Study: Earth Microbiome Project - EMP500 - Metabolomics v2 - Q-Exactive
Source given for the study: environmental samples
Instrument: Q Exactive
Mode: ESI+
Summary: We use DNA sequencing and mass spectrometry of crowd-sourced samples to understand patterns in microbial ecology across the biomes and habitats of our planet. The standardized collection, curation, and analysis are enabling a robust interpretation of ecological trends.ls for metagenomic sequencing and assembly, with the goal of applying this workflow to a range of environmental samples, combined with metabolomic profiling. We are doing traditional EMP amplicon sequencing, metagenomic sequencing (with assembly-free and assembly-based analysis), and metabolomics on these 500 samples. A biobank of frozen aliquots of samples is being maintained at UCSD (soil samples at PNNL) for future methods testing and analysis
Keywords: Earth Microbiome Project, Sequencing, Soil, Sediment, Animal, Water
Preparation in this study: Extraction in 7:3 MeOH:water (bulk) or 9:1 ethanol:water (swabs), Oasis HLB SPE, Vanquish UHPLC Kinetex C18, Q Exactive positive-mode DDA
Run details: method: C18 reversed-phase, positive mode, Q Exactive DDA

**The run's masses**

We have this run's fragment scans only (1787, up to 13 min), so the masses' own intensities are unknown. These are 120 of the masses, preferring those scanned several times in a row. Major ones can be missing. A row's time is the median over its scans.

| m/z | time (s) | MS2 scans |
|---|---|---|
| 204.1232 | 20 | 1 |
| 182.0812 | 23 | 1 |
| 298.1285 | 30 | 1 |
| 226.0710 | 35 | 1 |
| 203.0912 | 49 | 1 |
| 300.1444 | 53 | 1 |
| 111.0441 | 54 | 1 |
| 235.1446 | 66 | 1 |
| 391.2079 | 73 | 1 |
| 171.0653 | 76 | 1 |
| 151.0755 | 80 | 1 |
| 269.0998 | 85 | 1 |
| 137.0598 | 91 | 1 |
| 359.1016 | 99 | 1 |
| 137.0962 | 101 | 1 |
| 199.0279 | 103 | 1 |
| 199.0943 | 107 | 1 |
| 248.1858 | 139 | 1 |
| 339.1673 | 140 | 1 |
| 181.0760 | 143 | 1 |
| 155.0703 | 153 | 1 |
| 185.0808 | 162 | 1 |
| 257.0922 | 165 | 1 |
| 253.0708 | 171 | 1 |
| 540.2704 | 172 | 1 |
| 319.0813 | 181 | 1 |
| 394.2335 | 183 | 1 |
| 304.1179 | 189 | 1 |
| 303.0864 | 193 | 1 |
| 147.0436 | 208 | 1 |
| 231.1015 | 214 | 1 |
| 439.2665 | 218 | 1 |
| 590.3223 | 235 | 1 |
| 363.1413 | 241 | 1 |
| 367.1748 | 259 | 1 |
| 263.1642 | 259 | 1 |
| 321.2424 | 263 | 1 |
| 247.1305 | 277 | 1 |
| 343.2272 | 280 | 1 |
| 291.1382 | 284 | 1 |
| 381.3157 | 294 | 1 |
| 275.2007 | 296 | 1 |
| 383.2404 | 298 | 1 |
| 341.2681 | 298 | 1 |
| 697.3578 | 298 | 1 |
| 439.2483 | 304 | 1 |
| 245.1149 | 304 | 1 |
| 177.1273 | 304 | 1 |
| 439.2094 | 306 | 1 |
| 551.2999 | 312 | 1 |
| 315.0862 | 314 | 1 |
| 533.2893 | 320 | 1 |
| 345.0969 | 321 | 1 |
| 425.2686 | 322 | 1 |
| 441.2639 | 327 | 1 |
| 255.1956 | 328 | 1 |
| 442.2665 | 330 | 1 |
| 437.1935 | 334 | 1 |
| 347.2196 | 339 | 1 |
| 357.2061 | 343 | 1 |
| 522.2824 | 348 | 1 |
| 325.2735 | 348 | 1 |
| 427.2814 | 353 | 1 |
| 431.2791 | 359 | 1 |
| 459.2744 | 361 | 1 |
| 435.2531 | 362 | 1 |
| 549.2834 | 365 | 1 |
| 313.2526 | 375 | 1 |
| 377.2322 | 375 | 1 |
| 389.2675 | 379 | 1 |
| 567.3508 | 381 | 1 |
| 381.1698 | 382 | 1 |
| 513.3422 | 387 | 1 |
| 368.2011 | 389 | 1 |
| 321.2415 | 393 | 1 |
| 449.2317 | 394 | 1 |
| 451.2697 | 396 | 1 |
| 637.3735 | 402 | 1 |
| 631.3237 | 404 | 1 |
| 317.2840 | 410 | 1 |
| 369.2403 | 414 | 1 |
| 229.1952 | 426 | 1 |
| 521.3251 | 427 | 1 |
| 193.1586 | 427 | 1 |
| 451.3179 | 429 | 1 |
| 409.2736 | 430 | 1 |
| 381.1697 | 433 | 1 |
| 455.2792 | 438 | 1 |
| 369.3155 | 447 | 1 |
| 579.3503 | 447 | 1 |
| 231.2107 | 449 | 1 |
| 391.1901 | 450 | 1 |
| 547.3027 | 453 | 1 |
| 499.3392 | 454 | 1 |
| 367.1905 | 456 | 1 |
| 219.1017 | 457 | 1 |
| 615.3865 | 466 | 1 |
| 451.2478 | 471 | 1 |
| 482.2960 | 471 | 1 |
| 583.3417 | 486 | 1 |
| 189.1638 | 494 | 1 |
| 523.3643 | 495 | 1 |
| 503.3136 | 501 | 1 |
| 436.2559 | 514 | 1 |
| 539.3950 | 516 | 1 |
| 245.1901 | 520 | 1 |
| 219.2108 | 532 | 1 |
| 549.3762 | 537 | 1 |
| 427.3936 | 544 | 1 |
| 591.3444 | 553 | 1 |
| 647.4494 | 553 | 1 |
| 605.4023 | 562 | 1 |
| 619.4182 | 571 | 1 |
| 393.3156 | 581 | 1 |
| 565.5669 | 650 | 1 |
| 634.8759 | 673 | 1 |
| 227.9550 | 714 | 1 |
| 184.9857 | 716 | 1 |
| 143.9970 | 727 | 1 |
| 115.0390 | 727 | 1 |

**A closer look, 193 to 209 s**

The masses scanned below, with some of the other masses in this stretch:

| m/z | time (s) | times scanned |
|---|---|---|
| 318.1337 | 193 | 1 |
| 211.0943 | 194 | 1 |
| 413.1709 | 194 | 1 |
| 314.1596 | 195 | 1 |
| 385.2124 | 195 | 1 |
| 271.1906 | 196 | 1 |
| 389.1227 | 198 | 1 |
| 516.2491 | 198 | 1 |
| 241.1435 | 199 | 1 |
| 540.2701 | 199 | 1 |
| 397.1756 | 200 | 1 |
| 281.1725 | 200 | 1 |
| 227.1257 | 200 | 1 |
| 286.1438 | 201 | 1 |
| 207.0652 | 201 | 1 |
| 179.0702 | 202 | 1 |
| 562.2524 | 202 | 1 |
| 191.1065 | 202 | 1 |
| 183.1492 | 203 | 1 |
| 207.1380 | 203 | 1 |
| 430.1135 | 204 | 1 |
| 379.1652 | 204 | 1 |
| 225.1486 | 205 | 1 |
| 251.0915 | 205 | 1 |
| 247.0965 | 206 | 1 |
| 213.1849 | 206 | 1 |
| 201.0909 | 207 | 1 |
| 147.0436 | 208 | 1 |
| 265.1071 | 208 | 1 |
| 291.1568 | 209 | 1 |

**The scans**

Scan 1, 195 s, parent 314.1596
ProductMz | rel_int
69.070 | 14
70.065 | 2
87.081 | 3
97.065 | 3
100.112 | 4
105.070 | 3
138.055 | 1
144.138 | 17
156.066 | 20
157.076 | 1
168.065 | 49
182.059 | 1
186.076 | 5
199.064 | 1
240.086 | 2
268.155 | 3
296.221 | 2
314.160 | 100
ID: Ion C15H24NO6+, likely [M+H]+ of C15H23NO6; structure open. (p = 0.73).
Fragment ions: 69.070 C5H9+; 70.065 C4H8N+; 87.081 C5H11O+; 97.065 C6H9O+; 100.112 C6H14N+; 105.070 C8H9+; 144.138 C8H18NO+; 156.066 C7H10NO3+; 168.065 C8H10NO3+; 186.076 C8H12NO4+; 240.086 C11H14NO5+; 268.155 C14H22NO4+; 314.160 precursor

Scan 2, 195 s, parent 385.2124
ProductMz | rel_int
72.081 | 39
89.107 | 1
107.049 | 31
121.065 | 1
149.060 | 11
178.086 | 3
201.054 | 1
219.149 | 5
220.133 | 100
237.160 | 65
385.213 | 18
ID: Ion formula C22H29N2O4+; adduct and structure open. (p = 0.98).
Fragment ions: 72.081 C4H10N+; 107.049 C7H7O+; 149.060 C9H9O2+; 219.149 C13H19N2O+; 220.133 C13H18NO2+; 237.160 C13H21N2O2+; 385.213 precursor

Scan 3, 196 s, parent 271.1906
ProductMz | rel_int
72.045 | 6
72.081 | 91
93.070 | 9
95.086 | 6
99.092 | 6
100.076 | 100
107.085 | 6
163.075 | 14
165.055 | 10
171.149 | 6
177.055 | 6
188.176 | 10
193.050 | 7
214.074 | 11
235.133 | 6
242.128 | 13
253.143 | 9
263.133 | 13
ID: Ion formula probably C15H27O4+. Another ion of the same compound would help confirm this. Some main peaks are unassigned, so the spectrum may be mixed.

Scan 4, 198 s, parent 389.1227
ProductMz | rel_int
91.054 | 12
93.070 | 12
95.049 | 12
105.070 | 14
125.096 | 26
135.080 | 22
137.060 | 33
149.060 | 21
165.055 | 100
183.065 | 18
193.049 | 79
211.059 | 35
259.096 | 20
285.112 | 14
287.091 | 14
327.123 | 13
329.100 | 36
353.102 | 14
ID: Ion formula probably C20H21O8+. (p = 0.80).
Fragment ions: 91.054 C7H7+; 93.070 C7H9+; 95.049 C6H7O+; 105.070 C8H9+; 125.096 C8H13O+; 135.080 C9H11O+; 137.060 C8H9O2+; 149.060 C9H9O2+; 165.055 C9H9O3+; 183.065 C9H11O4+; 193.049 C10H9O4+; 259.096 C15H15O4+; 285.112 C17H17O4+; 287.091 C16H15O5+; 327.123 C19H19O5+; 353.102 C20H17O6+
Candidates for C20H20O8 [M+H]+, with the chance of each: 3-O-methylfunicone, CC=Cc1occ(C(=O)c2c(OC)cc(OC)cc2C(=O)OC)c(=O)c1OC 19%; something else 81%

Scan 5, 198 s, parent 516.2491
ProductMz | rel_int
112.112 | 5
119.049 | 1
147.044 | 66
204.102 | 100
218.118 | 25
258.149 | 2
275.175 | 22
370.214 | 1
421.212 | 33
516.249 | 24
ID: Candidate ion formulas, none certain: C30H34N3O5+ 0.54. Top candidate: [M+H]+ of C30H33N3O5. Assuming C30H34N3O5+: assigned product ions: 421.212 C25H29N2O4+, 275.175 C16H23N2O2+, 218.118 C13H16NO2+, 204.102 C12H14NO2+, 147.044 C9H7O2+, 112.112 C7H14N+.

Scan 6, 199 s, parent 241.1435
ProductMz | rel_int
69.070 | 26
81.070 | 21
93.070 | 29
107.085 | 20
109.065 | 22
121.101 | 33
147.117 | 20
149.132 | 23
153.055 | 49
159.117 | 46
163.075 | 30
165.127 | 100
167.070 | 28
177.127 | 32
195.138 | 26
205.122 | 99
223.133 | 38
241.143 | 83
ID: Ion formula C13H21O4+; adduct and structure open. (p = 1.00).
Fragment ions: 69.070 C5H9+; 81.070 C6H9+; 93.070 C7H9+; 107.085 C8H11+; 109.065 C7H9O+; 147.117 C11H15+; 149.132 C11H17+; 153.055 C8H9O3+; 159.117 C12H15+; 163.075 C10H11O2+; 165.127 C11H17O+; 167.070 C9H11O3+; 177.127 C12H17O+; 195.138 C12H19O2+; 205.122 C13H17O2+; 223.133 C13H19O3+; 241.143 precursor

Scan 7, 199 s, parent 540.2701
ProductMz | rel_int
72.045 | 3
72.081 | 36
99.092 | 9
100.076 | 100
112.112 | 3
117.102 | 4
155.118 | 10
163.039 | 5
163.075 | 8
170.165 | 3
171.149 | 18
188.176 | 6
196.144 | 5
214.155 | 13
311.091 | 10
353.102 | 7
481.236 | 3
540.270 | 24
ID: Ion C29H38N3O7+, likely [M+H]+ of C29H37N3O7; structure open. (p = 0.80).
Fragment ions: 72.081 C4H10N+; 99.092 C5H11N2+; 100.076 C5H10NO+; 117.102 C5H13N2O+; 155.118 C8H15N2O+; 163.039 C9H7O3+; 163.075 C10H11O2+; 171.149 C9H19N2O+; 188.176 C9H22N3O+; 196.144 C10H18N3O+; 214.155 C10H20N3O2+; 311.091 C18H15O5+; 353.102 C20H17O6+; 540.270 precursor

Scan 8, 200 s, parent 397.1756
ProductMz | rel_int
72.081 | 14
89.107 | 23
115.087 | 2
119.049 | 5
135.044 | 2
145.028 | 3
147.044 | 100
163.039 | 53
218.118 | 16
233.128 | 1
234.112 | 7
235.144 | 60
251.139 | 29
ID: Likely O=C(C=Cc1ccc(O)cc1)NCCCCNC(=O)C=Cc1ccc(O)c(O)c1 (C22H24N2O5, [M+H]+). (p = 0.75). Class: Cinnamic acids and derivatives.
Fragment ions: 72.081 C4H10N+; 89.107 C4H13N2+; 119.049 C8H7O+; 147.044 C9H7O2+ coumaroyl acylium; 163.039 C9H7O3+ caffeoyl acylium; 218.118 C13H16NO2+; 234.112 C13H16NO3+; 235.144 C13H19N2O2+; 251.139 C13H19N2O3+
Candidates for C22H24N2O5 [M+H]+, with the chance of each: O=C(C=Cc1ccc(O)cc1)NCCCCNC(=O)C=Cc1ccc(O)c(O)c1 75%; something else 25%

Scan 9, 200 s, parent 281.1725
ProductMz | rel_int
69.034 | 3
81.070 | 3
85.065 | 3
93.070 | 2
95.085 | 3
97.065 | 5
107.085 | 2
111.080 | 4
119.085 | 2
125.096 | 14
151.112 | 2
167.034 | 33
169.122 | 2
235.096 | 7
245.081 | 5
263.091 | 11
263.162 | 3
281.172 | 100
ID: Ion formula probably C14H26NaO4+. The call may need more than this one scan.

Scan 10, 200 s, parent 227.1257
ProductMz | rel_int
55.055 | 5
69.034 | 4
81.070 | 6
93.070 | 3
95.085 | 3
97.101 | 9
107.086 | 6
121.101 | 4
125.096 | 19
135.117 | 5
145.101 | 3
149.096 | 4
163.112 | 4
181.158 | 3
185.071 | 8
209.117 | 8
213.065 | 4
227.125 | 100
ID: Small ions: 149.096 C10H13O+, 97.101 C7H13+, 95.085 C7H11+, 55.055 C4H7+.

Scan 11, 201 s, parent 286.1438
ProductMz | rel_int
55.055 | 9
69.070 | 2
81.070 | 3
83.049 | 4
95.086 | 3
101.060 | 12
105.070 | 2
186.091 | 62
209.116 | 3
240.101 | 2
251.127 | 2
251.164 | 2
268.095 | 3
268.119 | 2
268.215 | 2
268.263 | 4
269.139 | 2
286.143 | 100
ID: Ion formula C17H20NO3+; adduct and structure open. (p = 1.00).
Fragment ions: 55.055 C4H7+; 81.070 C6H9+; 83.049 C5H7O+; 95.086 C7H11+; 101.060 C5H9O2+; 186.091 C12H12NO+; 209.116 C12H17O3+; 286.143 precursor

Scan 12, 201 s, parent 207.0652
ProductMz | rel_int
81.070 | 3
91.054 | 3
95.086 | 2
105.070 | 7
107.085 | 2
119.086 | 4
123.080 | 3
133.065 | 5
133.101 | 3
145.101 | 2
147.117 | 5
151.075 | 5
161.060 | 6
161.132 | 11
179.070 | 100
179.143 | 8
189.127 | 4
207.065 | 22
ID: Ion formula C11H11O4+; adduct and structure open. (p = 1.00).
Fragment ions: 105.070 C8H9+; 119.086 C9H11+; 133.065 C9H9O+; 151.075 C9H11O2+; 161.060 C10H9O2+; 179.070 C10H11O3+; 207.065 precursor

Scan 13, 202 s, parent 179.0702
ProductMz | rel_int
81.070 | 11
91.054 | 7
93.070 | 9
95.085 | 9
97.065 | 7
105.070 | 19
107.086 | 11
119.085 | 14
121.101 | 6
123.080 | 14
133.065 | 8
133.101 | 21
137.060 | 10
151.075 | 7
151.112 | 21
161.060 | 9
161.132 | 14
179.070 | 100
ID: Ion formula C10H11O3+; adduct and structure open. (p = 1.00).
Fragment ions: 81.070 C6H9+; 91.054 C7H7+; 93.070 C7H9+; 95.085 C7H11+; 97.065 C6H9O+; 105.070 C8H9+; 107.086 C8H11+; 123.080 C8H11O+; 133.065 C9H9O+; 137.060 C8H9O2+; 151.075 C9H11O2+; 161.060 C10H9O2+; 179.070 precursor

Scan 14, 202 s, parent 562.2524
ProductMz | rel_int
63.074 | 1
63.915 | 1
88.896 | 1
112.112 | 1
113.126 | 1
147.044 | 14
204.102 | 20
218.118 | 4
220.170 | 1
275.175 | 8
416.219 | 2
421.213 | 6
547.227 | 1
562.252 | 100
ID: Comes out with scan 7, and together they fit one molecule, C29H37N3O7, as [M+H]+ there and [M+Na]+ here. That would make the ion C29H37N3NaO7+.
Fragment ions: 112.112 C7H14N+; 147.044 C9H7O2+; 204.102 C12H14NO2+; 218.118 C13H16NO2+; 220.170 C14H22NO+; 275.175 C16H23N2O2+; 562.252 precursor

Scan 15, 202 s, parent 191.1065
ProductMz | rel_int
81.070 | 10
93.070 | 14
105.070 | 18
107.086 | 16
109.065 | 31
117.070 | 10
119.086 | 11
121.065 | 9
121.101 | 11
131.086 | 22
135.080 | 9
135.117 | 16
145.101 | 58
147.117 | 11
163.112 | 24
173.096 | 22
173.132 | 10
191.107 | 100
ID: Ion formula C12H15O2+; adduct and structure open. (p = 1.00).
Fragment ions: 81.070 C6H9+; 93.070 C7H9+; 105.070 C8H9+; 107.086 C8H11+; 109.065 C7H9O+; 117.070 C9H9+; 119.086 C9H11+; 121.065 C8H9O+; 131.086 C10H11+; 135.080 C9H11O+; 145.101 C11H13+; 147.117 C11H15+; 163.112 C11H15O+; 173.096 C12H13O+; 191.107 precursor

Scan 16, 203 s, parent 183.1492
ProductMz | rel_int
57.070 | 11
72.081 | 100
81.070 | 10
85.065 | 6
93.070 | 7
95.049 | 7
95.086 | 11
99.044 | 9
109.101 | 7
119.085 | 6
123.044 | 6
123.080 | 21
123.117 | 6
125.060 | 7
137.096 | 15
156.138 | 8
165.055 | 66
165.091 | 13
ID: Ion formula C10H19N2O+; adduct and structure open. (p = 0.98).
Fragment ions: 57.070 C4H9+; 72.081 C4H10N+; 81.070 C6H9+; 85.065 C5H9O+; 93.070 C7H9+; 95.049 C6H7O+; 95.086 C7H11+; 109.101 C8H13+; 119.085 C9H11+; 123.080 C8H11O+; 123.117 C9H15+; 137.096 C9H13O+; 156.138 C9H18NO+

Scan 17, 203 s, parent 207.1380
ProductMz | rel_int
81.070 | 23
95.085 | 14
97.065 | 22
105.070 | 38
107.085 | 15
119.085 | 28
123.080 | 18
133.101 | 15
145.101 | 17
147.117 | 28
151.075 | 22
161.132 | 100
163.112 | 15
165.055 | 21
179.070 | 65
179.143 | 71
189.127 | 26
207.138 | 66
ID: Ion formula C13H19O2+; adduct and structure open. (p = 1.00).
Fragment ions: 81.070 C6H9+; 95.085 C7H11+; 97.065 C6H9O+; 105.070 C8H9+; 107.085 C8H11+; 119.085 C9H11+; 123.080 C8H11O+; 145.101 C11H13+; 147.117 C11H15+; 151.075 C9H11O2+; 161.132 C12H17+; 163.112 C11H15O+; 179.143 C12H19O+; 189.127 C13H17O+; 207.138 precursor

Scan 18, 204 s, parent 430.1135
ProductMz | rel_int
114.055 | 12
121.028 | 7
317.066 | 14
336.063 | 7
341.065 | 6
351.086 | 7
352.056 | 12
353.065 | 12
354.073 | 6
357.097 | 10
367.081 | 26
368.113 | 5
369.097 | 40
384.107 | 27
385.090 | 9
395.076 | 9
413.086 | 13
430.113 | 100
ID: Ion formula C21H20NO9+; adduct and structure open. (p = 1.00).
Fragment ions: 114.055 C5H8NO2+; 121.028 C7H5O2+; 317.066 C16H13O7+; 336.063 C19H12O6+•; 341.065 C18H13O7+; 351.086 C20H15O6+; 353.065 C19H13O7+; 354.073 C19H14O7+•; 357.097 C19H17O7+; 367.081 C20H15O7+; 368.113 C20H18NO6+; 369.097 C20H17O7+; 384.107 C20H18NO7+; 395.076 C21H15O8+; 413.086 C21H17O9+; 430.113 precursor

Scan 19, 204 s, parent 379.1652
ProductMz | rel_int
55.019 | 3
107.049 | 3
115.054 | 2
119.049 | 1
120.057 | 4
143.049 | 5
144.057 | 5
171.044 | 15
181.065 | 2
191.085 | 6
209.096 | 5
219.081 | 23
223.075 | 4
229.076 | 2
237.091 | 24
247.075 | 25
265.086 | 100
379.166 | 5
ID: Ion formula probably C22H23N2O4+. (p = 0.76).
Fragment ions: 143.049 C10H7O+; 171.044 C11H7O2+; 191.085 C15H11+; 209.096 C15H13O+; 219.081 C16H11O+; 223.075 C15H11O2+; 237.091 C16H13O2+; 247.075 C17H11O2+; 265.086 C17H13O3+; 379.166 precursor

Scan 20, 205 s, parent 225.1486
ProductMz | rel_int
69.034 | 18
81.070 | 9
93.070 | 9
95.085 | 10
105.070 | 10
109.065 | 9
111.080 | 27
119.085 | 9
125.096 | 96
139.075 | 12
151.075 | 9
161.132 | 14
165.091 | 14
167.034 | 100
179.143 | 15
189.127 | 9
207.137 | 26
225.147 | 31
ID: Ion C13H21O3+, likely [M+H]+ of C13H20O3; structure open. (p = 0.85).
Fragment ions: 69.034 C4H5O+; 81.070 C6H9+; 93.070 C7H9+; 95.085 C7H11+; 105.070 C8H9+; 109.065 C7H9O+; 111.080 C7H11O+; 119.085 C9H11+; 125.096 C8H13O+; 139.075 C8H11O2+; 151.075 C9H11O2+; 161.132 C12H17+; 165.091 C10H13O2+; 179.143 C12H19O+; 189.127 C13H17O+; 207.137 C13H19O2+; 225.147 precursor
Candidates for C13H20O3 [M+H]+, with the chance of each: Furfuryl octanoate, CCCCCCCC(=O)OCc1ccco1 15%; 2-methylbut-2-enoyl 2-methylhept-2-enoate, CC=C(C)C(=O)OC(=O)C(C)=CCCCC 4%; something else 81%

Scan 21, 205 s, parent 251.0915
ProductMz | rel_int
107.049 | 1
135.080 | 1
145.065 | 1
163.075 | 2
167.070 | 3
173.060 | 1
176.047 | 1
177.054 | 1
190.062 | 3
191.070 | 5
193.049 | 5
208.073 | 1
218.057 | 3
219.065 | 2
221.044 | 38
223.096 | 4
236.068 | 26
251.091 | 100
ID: Ion C13H15O5+, likely [M+H]+ of C13H14O5; structure open. (p = 0.95).
Fragment ions: 163.075 C10H11O2+; 167.070 C9H11O3+; 191.070 C11H11O3+; 193.049 C10H9O4+; 219.065 C12H11O4+; 221.044 C11H9O5+; 223.096 C12H15O4+; 236.068 C12H12O5+•; 251.091 precursor

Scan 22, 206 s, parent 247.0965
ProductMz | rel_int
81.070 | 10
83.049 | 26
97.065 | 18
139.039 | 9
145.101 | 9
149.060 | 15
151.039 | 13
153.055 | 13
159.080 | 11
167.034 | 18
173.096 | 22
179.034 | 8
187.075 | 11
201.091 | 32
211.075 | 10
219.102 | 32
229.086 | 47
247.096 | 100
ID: Ion formula C14H15O4+; adduct and structure open. (p = 1.00).
Fragment ions: 81.070 C6H9+; 83.049 C5H7O+; 97.065 C6H9O+; 139.039 C7H7O3+; 145.101 C11H13+; 149.060 C9H9O2+; 151.039 C8H7O3+; 153.055 C8H9O3+; 159.080 C11H11O+; 167.034 C8H7O4+; 173.096 C12H13O+; 179.034 C9H7O4+; 187.075 C12H11O2+; 201.091 C13H13O2+; 211.075 C14H11O2+; 219.102 C13H15O3+; 229.086 C14H13O3+; 247.096 precursor

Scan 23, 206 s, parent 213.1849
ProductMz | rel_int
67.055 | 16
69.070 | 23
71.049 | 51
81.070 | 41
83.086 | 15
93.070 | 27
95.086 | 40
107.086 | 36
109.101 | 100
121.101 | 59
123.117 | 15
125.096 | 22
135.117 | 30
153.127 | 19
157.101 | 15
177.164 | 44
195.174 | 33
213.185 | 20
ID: Precursor loses H2O to 195.174, 2 H2O to 177.164. Small ions: 153.127 C10H17O+, 125.096 C8H13O+, 123.117 C9H15+, 109.101 C8H13+, 95.086 C7H11+, 83.086 C6H11+, 81.070 C6H9+, 71.049 C4H7O+, 69.070 C5H9+, 67.055 C5H7+.

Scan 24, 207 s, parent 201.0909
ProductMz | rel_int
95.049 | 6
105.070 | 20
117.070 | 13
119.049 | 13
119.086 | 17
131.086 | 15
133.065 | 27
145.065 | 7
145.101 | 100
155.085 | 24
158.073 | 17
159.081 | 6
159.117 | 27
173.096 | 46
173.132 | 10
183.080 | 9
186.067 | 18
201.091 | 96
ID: Ion formula C13H13O2+; adduct and structure open. (p = 1.00).
Fragment ions: 95.049 C6H7O+; 105.070 C8H9+; 117.070 C9H9+; 119.049 C8H7O+; 119.086 C9H11+; 131.086 C10H11+; 133.065 C9H9O+; 145.065 C10H9O+; 145.101 C11H13+; 155.085 C12H11+; 158.073 C11H10O+•; 159.081 C11H11O+; 173.096 C12H13O+; 183.080 C13H11O+; 186.067 C12H10O2+•; 201.091 precursor

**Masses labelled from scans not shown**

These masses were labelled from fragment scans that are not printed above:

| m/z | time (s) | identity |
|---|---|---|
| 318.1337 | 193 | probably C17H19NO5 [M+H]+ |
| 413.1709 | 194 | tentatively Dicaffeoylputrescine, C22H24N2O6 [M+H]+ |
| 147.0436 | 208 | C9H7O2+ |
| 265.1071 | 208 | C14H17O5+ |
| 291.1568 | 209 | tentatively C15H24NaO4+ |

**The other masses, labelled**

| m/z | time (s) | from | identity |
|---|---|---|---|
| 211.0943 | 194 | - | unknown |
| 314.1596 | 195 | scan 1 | probably C15H23NO6 [M+H]+ |
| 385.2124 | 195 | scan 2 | C22H29N2O4+ |
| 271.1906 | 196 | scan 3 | tentatively C15H27O4+ (the spectrum may be mixed) |
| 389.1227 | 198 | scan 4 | tentatively C20H21O8+ |
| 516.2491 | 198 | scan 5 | unknown |
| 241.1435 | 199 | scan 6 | C13H21O4+ |
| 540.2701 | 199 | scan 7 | probably C29H37N3O7 [M+H]+ |
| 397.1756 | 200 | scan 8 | likely O=C(C=Cc1ccc(O)cc1)NCCCCNC(=O)C=Cc1ccc(O)c(O)c1, C22H24N2O5 [M+H]+ |
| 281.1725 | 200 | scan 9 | tentatively C14H26NaO4+ |
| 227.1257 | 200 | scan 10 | unknown |
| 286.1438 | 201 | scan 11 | C17H20NO3+ |
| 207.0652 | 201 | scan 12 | C11H11O4+ |
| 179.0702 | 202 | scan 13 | C10H11O3+ |
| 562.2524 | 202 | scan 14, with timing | probably [M+Na]+ of the molecule that gives 540.2701 (C29H37N3O7) |
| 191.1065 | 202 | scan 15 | C12H15O2+ |
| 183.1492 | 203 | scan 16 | C10H19N2O+ |
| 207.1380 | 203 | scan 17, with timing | probably [M+H-H2O]+ of the molecule that gives 225.1486 (C13H20O3) |
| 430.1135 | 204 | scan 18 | C21H20NO9+ |
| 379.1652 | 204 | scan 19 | tentatively C22H23N2O4+ |
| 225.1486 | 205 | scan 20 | probably C13H20O3 [M+H]+ |
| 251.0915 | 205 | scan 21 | probably C13H14O5 [M+H]+ |
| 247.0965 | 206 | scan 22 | C14H15O4+ |
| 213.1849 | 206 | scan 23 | unknown |
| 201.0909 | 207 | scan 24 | C13H13O2+ |

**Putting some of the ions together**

- At 199 s, 2 masses probably come from one molecule, C29H37N3O7: 540.2701 [M+H]+ and 562.2524 [M+Na]+.
- At 205 s, 2 masses probably come from one molecule, C13H20O3: 225.1486 [M+H]+ and 207.1380 [M+H-H2O]+.